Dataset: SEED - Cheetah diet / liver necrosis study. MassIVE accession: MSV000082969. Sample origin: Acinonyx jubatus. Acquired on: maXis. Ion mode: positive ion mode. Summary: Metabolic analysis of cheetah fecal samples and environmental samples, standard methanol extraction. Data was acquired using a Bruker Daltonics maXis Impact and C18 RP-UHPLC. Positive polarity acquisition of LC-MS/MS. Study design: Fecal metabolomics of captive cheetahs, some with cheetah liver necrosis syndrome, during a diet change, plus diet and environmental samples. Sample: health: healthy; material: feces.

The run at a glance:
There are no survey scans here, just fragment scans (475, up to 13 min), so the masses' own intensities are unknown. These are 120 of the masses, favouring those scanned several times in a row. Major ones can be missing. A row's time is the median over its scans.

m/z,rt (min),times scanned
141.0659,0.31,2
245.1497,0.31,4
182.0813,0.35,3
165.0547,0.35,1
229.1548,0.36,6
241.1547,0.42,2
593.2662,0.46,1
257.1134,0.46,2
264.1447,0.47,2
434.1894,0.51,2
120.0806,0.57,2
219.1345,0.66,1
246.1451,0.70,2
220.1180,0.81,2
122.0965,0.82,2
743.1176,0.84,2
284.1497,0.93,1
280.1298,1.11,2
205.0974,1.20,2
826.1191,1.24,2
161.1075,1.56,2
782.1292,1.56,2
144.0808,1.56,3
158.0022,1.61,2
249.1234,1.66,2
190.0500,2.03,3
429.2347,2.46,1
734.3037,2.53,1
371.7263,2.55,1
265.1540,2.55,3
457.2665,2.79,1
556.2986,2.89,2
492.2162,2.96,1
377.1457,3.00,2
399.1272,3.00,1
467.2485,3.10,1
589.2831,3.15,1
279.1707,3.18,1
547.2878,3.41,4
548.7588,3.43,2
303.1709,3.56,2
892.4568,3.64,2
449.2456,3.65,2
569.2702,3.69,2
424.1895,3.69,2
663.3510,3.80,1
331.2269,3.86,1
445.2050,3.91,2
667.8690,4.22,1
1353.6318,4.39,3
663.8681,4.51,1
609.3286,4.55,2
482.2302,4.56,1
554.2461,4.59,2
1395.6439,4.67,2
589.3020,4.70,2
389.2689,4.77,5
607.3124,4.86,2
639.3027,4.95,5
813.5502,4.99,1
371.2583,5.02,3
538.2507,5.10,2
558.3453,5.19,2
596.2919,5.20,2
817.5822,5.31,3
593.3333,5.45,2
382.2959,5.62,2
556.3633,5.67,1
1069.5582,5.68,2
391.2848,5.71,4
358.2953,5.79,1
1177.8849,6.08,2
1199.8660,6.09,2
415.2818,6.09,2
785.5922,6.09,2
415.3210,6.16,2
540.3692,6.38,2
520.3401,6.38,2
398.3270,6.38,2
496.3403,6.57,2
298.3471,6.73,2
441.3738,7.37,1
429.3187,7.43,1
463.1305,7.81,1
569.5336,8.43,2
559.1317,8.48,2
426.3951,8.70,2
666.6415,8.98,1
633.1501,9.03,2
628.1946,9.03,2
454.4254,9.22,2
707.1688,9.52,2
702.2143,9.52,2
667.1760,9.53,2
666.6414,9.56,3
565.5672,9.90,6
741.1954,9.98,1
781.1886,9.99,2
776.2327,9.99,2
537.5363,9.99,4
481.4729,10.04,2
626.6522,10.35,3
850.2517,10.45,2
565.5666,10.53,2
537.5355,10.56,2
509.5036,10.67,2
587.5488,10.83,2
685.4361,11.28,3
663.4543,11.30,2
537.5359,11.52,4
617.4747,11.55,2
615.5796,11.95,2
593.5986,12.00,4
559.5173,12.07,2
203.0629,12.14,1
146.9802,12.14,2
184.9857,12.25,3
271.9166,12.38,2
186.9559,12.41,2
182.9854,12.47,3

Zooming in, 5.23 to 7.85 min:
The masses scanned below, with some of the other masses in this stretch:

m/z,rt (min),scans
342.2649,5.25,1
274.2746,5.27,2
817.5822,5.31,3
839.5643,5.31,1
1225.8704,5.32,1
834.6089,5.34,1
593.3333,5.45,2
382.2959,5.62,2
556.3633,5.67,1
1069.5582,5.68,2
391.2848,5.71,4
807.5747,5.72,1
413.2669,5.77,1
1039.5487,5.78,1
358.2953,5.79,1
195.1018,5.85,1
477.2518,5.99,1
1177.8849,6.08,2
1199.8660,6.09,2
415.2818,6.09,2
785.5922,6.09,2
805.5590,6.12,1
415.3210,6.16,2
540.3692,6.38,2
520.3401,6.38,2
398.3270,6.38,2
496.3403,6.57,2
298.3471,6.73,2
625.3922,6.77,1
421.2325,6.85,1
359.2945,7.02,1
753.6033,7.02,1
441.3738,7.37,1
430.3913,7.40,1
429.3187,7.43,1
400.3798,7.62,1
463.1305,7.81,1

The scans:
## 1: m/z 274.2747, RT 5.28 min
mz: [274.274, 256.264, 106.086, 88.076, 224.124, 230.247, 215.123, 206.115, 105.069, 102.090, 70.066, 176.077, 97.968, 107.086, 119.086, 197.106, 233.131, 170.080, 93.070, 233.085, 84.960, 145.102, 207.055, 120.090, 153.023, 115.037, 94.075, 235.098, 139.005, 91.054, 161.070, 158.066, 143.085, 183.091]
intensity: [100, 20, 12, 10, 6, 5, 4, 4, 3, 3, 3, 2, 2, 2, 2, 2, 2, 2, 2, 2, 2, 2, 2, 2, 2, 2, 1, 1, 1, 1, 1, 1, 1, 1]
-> Best ion formula, uncertain: C16H36NO2+.
Peak assignments: 88.076 C4H10NO+; 93.070 C7H9+; 106.086 C4H12NO2+; 107.086 C8H11+; 230.247 C14H32NO+; 256.264 C16H34NO+; 274.274 C16H36NO2+ precursor
Structure candidates, most likely first: Lauryldiethanolamine, CCCCCCCCCCCCN(CCO)CCO as [M+H]+ (0.38); Palmitic acid, CCCCCCCCCCCCCCCC(=O)O as [M+NH4]+ (0.04); something else (0.58)

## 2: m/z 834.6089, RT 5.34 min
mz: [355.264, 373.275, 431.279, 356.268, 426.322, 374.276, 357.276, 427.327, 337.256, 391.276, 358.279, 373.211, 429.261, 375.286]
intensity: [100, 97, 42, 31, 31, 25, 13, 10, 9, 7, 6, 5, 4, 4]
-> Ion formula C48H84NO10+; adduct and structure open. Class: Steroids and steroid derivatives.
Peak assignments: 373.275 C24H37O3+; 426.322 C24H44NO5+; 431.279 C26H39O5+

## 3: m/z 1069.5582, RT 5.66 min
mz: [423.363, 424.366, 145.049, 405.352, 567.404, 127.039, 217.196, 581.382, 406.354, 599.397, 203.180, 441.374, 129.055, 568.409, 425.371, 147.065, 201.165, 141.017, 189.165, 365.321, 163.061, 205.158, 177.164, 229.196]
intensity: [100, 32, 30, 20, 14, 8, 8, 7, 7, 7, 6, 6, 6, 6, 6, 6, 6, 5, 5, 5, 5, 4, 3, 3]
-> Likely Soyasaponin bg, CC1=C(O)C(=O)CC(OC2CC(C)(C)CC3C4=CCC5C6(C)CCC(OC7OC(C(=O)O)C(O)C(O)C7OC7OC(CO)C(O)C(O)C7OC7OC(C)C(O)C(O)C7O)C(C)(CO)C6CCC5(C)C4(C)CCC23C)O1 or a close isomer (C54H84O21, [M+H]+).
Peak assignments: 127.039 C6H7O3+; 129.055 C6H9O3+; 145.049 C6H9O4+; 147.065 C6H11O4+; 163.061 C6H11O5+; 189.165 C14H21+; 203.180 C15H23+; 217.196 C16H25+; 365.321 C27H41+; 405.352 C30H45+; 423.363 C30H47O+; 441.374 C30H49O2+

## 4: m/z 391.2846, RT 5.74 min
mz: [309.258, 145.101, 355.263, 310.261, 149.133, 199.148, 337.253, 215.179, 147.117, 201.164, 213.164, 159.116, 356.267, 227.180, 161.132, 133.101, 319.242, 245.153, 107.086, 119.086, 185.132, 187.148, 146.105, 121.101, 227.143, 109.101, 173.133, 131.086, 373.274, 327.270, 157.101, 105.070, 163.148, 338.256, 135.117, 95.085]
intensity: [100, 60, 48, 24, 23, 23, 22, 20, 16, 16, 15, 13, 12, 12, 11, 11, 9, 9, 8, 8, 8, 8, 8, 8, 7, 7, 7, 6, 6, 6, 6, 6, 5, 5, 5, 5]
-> [M+H]+ of 12-Ketolithocholic acid (C24H38O4); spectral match. C(C)(CCC(=O)O)C1CCC2C3CCC4CC(O)CCC4(C)C3CC(=O)C12C. (Lipids and lipid-like molecules / Steroids and steroid derivatives).
Peak assignments: 95.085 C7H11+; 105.070 C8H9+; 107.086 C8H11+; 109.101 C8H13+; 119.086 C9H11+; 121.101 C9H13+; 131.086 C10H11+; 133.101 C10H13+; 135.117 C10H15+; 145.101 C11H13+; 147.117 C11H15+; 149.133 C11H17+; 157.101 C12H13+; 159.116 C12H15+; 161.132 C12H17+; 163.148 C12H19+; 173.133 C13H17+; 185.132 C14H17+; 187.148 C14H19+; 199.148 C15H19+; 201.164 C15H21+; 213.164 C16H21+; 215.179 C16H23+; 227.180 C17H23+; 245.153 C16H21O2+; 309.258 C23H33+; 319.242 C24H31+; 337.253 C24H33O+; 355.263 C24H35O2+; 373.274 C24H37O3+

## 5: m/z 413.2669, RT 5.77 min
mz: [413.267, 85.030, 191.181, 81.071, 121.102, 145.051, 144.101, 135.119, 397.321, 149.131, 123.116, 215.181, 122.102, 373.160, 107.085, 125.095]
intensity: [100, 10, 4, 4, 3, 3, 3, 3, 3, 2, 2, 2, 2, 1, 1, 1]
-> Appears at about the same time as scan 4, and the two masses fit one molecule, C24H38O4, as [M+H]+ there and [M+Na]+ here. So this ion is probably C24H38NaO4+.

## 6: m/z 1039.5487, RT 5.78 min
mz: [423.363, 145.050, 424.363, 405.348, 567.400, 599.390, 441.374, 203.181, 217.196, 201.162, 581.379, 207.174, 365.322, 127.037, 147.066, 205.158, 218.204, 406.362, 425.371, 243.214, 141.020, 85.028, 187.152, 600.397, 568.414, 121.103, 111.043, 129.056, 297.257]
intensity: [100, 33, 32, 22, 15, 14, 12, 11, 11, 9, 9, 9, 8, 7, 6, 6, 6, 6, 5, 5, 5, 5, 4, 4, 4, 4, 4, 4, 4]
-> C53H83O20+; most likely C53H82O20 as [M+H]+. No structure assigned. Another ion of the same compound would help confirm this.
Peak assignments: 85.028 C4H5O2+; 145.050 C6H9O4+; 205.158 C14H21O+; 207.174 C14H23O+; 423.363 C30H47O+; 441.374 C30H49O2+

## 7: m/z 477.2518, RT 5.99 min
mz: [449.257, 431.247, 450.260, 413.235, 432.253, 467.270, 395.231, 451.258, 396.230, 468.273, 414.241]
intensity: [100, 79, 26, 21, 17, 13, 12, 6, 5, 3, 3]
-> Neutral losses: CO to 449.257, CH2O2 + H2O to 413.235. Formula candidates: C26H38ClN2O4+, score 0.34.

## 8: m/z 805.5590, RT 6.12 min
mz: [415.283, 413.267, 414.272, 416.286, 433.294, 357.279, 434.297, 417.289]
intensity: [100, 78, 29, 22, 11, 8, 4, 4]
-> Best ion formula, uncertain: C48H78NaO8+. Class: Steroids and steroid derivatives.
Peak assignments: 357.279 C24H37O2+; 433.294 C26H41O5+
Structure candidates for C48H78O8 [M+Na]+, most likely first: CC(CCC(=O)OC1CCC2(C)C(C1)CC(O)C1C2CC(O)C2(C)C(C(C)CCC(=O)O)CCC12)C1CCC2C3CCC4CC(O)CCC4(C)C3CC(O)C12C (0.07); CC(CCC(=O)OC1CCC2(C)C(C1)CC(O)C1C2CC(O)C2(C)C(C(C)CCC(=O)O)CCC12)C1CCC2C3C(O)CC4CC(O)CCC4(C)C3CCC12C (0.07); something else (0.86)

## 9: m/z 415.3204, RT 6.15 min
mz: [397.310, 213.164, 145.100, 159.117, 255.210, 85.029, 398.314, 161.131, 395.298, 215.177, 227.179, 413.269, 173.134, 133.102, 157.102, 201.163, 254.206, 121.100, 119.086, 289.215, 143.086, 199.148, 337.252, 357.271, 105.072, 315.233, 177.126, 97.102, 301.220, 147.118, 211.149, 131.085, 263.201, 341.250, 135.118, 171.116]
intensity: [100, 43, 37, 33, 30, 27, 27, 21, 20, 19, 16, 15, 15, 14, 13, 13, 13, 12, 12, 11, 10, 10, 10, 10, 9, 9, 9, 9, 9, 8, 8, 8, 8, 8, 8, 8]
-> Best ion formula, uncertain: C27H43O3+. May be an in-source fragment.
Peak assignments: 85.029 C4H5O2+; 97.102 C7H13+; 119.086 C9H11+; 131.085 C10H11+; 135.118 C10H15+; 143.086 C11H11+; 147.118 C11H15+; 157.102 C12H13+; 159.117 C12H15+; 177.126 C12H17O+; 199.148 C15H19+; 211.149 C16H19+; 213.164 C16H21+; 227.179 C17H23+; 255.210 C19H27+; 263.201 C17H27O2+; 315.233 C21H31O2+; 337.252 C24H33O+; 397.310 C27H41O2+

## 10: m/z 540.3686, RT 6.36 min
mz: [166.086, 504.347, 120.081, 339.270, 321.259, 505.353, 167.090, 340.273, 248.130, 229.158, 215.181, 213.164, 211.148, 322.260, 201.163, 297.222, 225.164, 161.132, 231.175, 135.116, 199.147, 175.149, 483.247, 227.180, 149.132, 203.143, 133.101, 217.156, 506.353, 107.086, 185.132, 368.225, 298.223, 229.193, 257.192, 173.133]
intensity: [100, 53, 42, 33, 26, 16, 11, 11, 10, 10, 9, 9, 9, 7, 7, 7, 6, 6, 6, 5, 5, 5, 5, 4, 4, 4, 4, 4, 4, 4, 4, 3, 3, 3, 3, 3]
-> [M+H]+ of C33H49NO5, probably Phe-DCA, CC(CCC(=O)NC(Cc1ccccc1)C(=O)O)C1CCC2C3CCC4CC(O)CCC4(C)C3CC(O)C12C. Class: Steroids and steroid derivatives.
Peak assignments: 120.081 C8H10N+ phenylalanine immonium; 133.101 C10H13+; 135.116 C10H15+; 149.132 C11H17+; 161.132 C12H17+; 166.086 C9H12NO2+; 175.149 C13H19+; 201.163 C15H21+; 203.143 C14H19O+; 211.148 C16H19+; 213.164 C16H21+; 225.164 C17H21+; 227.180 C17H23+; 229.158 C16H21O+; 231.175 C16H23O+; 297.222 C21H29O+; 321.259 C24H33+; 504.347 C33H46NO3+
Structure candidates for C33H49NO5 [M+H]+, most likely first: Phe-DCA, CC(CCC(=O)NC(Cc1ccccc1)C(=O)O)C1CCC2C3CCC4CC(O)CCC4(C)C3CC(O)C12C (0.73); Phenylalanine conjugated chenodeoxycholic acid, CC(CCC(=O)NC(Cc1ccccc1)C(=O)O)C1CCC2C3C(O)CC4CC(O)CCC4(C)C3CCC12C (0.04); something else (0.23)

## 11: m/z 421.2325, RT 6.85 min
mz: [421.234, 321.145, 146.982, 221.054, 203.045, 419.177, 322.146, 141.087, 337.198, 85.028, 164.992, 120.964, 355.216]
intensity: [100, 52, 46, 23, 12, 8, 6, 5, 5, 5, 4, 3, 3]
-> C18H39NaO7P+; most likely C18H39O7P as [M+Na]+. No structure assigned.

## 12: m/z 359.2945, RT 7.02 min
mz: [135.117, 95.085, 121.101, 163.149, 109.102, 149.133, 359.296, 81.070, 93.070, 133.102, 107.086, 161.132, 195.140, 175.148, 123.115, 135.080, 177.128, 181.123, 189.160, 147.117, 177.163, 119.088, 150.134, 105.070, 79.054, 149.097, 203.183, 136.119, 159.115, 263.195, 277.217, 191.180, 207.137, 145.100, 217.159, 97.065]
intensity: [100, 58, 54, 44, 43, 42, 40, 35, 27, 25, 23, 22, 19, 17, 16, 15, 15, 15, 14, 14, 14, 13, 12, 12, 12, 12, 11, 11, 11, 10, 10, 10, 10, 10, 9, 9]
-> Tentatively Lithocholic acid, CC(CCC(=O)O)C1CCC2C3CCC4CC(O)CCC4(C)C3CCC12C (C24H40O3, [M+H-H2O]+). Class: Steroids and steroid derivatives.
Peak assignments: 79.054 C6H7+; 81.070 C6H9+; 93.070 C7H9+; 95.085 C7H11+; 97.065 C6H9O+; 105.070 C8H9+; 107.086 C8H11+; 109.102 C8H13+; 121.101 C9H13+; 133.102 C10H13+; 135.080 C9H11O+; 135.117 C10H15+; 145.100 C11H13+; 147.117 C11H15+; 149.097 C10H13O+; 149.133 C11H17+; 161.132 C12H17+; 175.148 C13H19+; 177.128 C12H17O+; 177.163 C13H21+; 181.123 C11H17O2+; 191.180 C14H23+; 207.137 C13H19O2+; 217.159 C15H21O+; 277.217 C18H29O2+; 359.296 C24H39O2+ precursor
Structure candidates for C24H40O3 [M+H-H2O]+, most likely first: Lithocholic acid, CC(CCC(=O)O)C1CCC2C3CCC4CC(O)CCC4(C)C3CCC12C (0.59); CC(CCC(=O)O)C1CCC2C3CCC4CCCC(O)C4(C)C3CCC12C (0.04); 7alpha-Hydroxy-5beta-cholan-24-oic Acid, CC(CCC(=O)O)C1CCC2C3C(O)CC4CCCCC4(C)C3CCC12C (0.03); something else (0.34)

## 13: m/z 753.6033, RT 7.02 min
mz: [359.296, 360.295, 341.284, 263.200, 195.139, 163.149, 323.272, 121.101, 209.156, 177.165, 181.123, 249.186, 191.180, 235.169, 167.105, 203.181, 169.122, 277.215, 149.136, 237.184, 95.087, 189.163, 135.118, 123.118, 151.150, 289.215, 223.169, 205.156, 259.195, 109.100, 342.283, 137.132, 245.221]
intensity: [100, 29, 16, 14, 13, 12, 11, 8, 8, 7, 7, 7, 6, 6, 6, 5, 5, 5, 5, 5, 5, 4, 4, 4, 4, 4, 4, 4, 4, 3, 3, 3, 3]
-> Comes out with scan 12, and the two masses fit one molecule, C24H40O3, as [M+H-H2O]+ there and [2M+H]+ here. The ion is then C48H81O6+.

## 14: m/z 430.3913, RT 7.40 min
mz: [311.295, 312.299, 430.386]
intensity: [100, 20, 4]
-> Best ion formula, uncertain: C25H52NO4+.
Peak assignments: 311.295 C20H39O2+; 430.386 C25H52NO4+ precursor
Structure candidates, most likely first: bis(2-hydroxyethyl)-methyl-(2-octadecanoyloxyethyl)azanium, CCCCCCCCCCCCCCCCCC(=O)OCC[N+](C)(CCO)CCO as [M]+ (0.23); 2-(2-prop-2-enoxyethoxy)ethyl octadecanoate, C=CCOCCOCCOC(=O)CCCCCCCCCCCCCCCCC as [M+NH4]+ (0.07); something else (0.70)

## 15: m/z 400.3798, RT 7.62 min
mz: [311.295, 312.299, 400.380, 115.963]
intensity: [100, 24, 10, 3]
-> Tentatively 2-hydroxyethyl-dimethyl-(2-octadecanoyloxyethyl)azanium, CCCCCCCCCCCCCCCCCC(=O)OCC[N+](C)(C)CCO or a related isomer (C24H50NO3, [M]+).
Peak assignments: 311.295 C20H39O2+; 400.380 C24H50NO3+ precursor

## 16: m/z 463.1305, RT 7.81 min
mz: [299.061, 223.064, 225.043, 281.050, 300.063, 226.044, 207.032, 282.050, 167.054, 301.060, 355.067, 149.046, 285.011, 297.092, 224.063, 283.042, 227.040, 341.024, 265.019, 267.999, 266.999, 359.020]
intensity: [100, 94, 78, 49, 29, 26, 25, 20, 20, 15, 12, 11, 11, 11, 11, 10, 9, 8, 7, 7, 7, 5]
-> Fragments with one fitting formula: 149.046 C6H5N4O+. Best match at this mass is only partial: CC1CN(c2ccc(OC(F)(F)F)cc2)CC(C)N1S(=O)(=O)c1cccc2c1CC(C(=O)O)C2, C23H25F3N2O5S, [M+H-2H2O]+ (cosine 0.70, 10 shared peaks).

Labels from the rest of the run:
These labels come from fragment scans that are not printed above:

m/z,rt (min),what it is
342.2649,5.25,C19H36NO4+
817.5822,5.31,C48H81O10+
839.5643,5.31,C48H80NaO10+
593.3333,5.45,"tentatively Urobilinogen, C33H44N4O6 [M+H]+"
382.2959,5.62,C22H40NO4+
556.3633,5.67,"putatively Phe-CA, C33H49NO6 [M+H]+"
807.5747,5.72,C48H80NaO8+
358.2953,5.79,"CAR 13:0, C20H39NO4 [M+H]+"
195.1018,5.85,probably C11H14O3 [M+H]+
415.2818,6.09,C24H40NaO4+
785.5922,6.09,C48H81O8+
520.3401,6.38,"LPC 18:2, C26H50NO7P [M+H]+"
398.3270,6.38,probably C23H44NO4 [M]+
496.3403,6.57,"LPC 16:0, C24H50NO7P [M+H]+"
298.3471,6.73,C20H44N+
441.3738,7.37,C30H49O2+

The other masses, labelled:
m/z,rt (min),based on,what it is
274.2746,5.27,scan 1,tentatively C16H36NO2+
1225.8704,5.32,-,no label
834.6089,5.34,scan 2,C48H84NO10+
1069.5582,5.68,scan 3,"likely Soyasaponin bg or an isomer, C54H84O21 [M+H]+"
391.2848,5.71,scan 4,"putatively 12-Ketolithocholic acid, C24H38O4 [M+H]+"
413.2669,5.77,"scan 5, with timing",probably [M+Na]+ of the molecule that gives 391.2848 (putatively 12-Ketolithocholic acid)
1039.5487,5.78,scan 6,probably C53H82O20 [M+H]+
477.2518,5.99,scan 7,no label
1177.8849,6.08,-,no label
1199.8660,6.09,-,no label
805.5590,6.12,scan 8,tentatively C48H78NaO8+
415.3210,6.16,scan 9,tentatively C27H43O3+
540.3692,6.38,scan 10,"likely Phe-DCA, C33H49NO5 [M+H]+"
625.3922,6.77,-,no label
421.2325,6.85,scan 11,probably C18H39O7P [M+Na]+
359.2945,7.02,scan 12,"tentatively Lithocholic acid, C24H40O3 [M+H-H2O]+"
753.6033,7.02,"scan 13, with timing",probably [2M+H]+ of the molecule that gives 359.2945 (tentatively Lithocholic acid)
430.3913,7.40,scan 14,tentatively C25H52NO4+
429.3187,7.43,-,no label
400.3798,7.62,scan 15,"tentatively 2-hydroxyethyl-dimethyl-(2-octadecanoyloxyethyl)azanium or an isomer, C24H50NO3 [M]+, usually a lab contaminant"
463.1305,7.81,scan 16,no label

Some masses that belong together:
- At 5.71 min, 2 masses probably come from one molecule, putatively 12-Ketolithocholic acid (C24H38O4): 391.2848 [M+H]+ and 413.2669 [M+Na]+.
- At 7.02 min, 2 masses probably come from one molecule, tentatively Lithocholic acid (C24H40O3): 359.2945 [M+H-H2O]+ and 753.6033 [2M+H]+.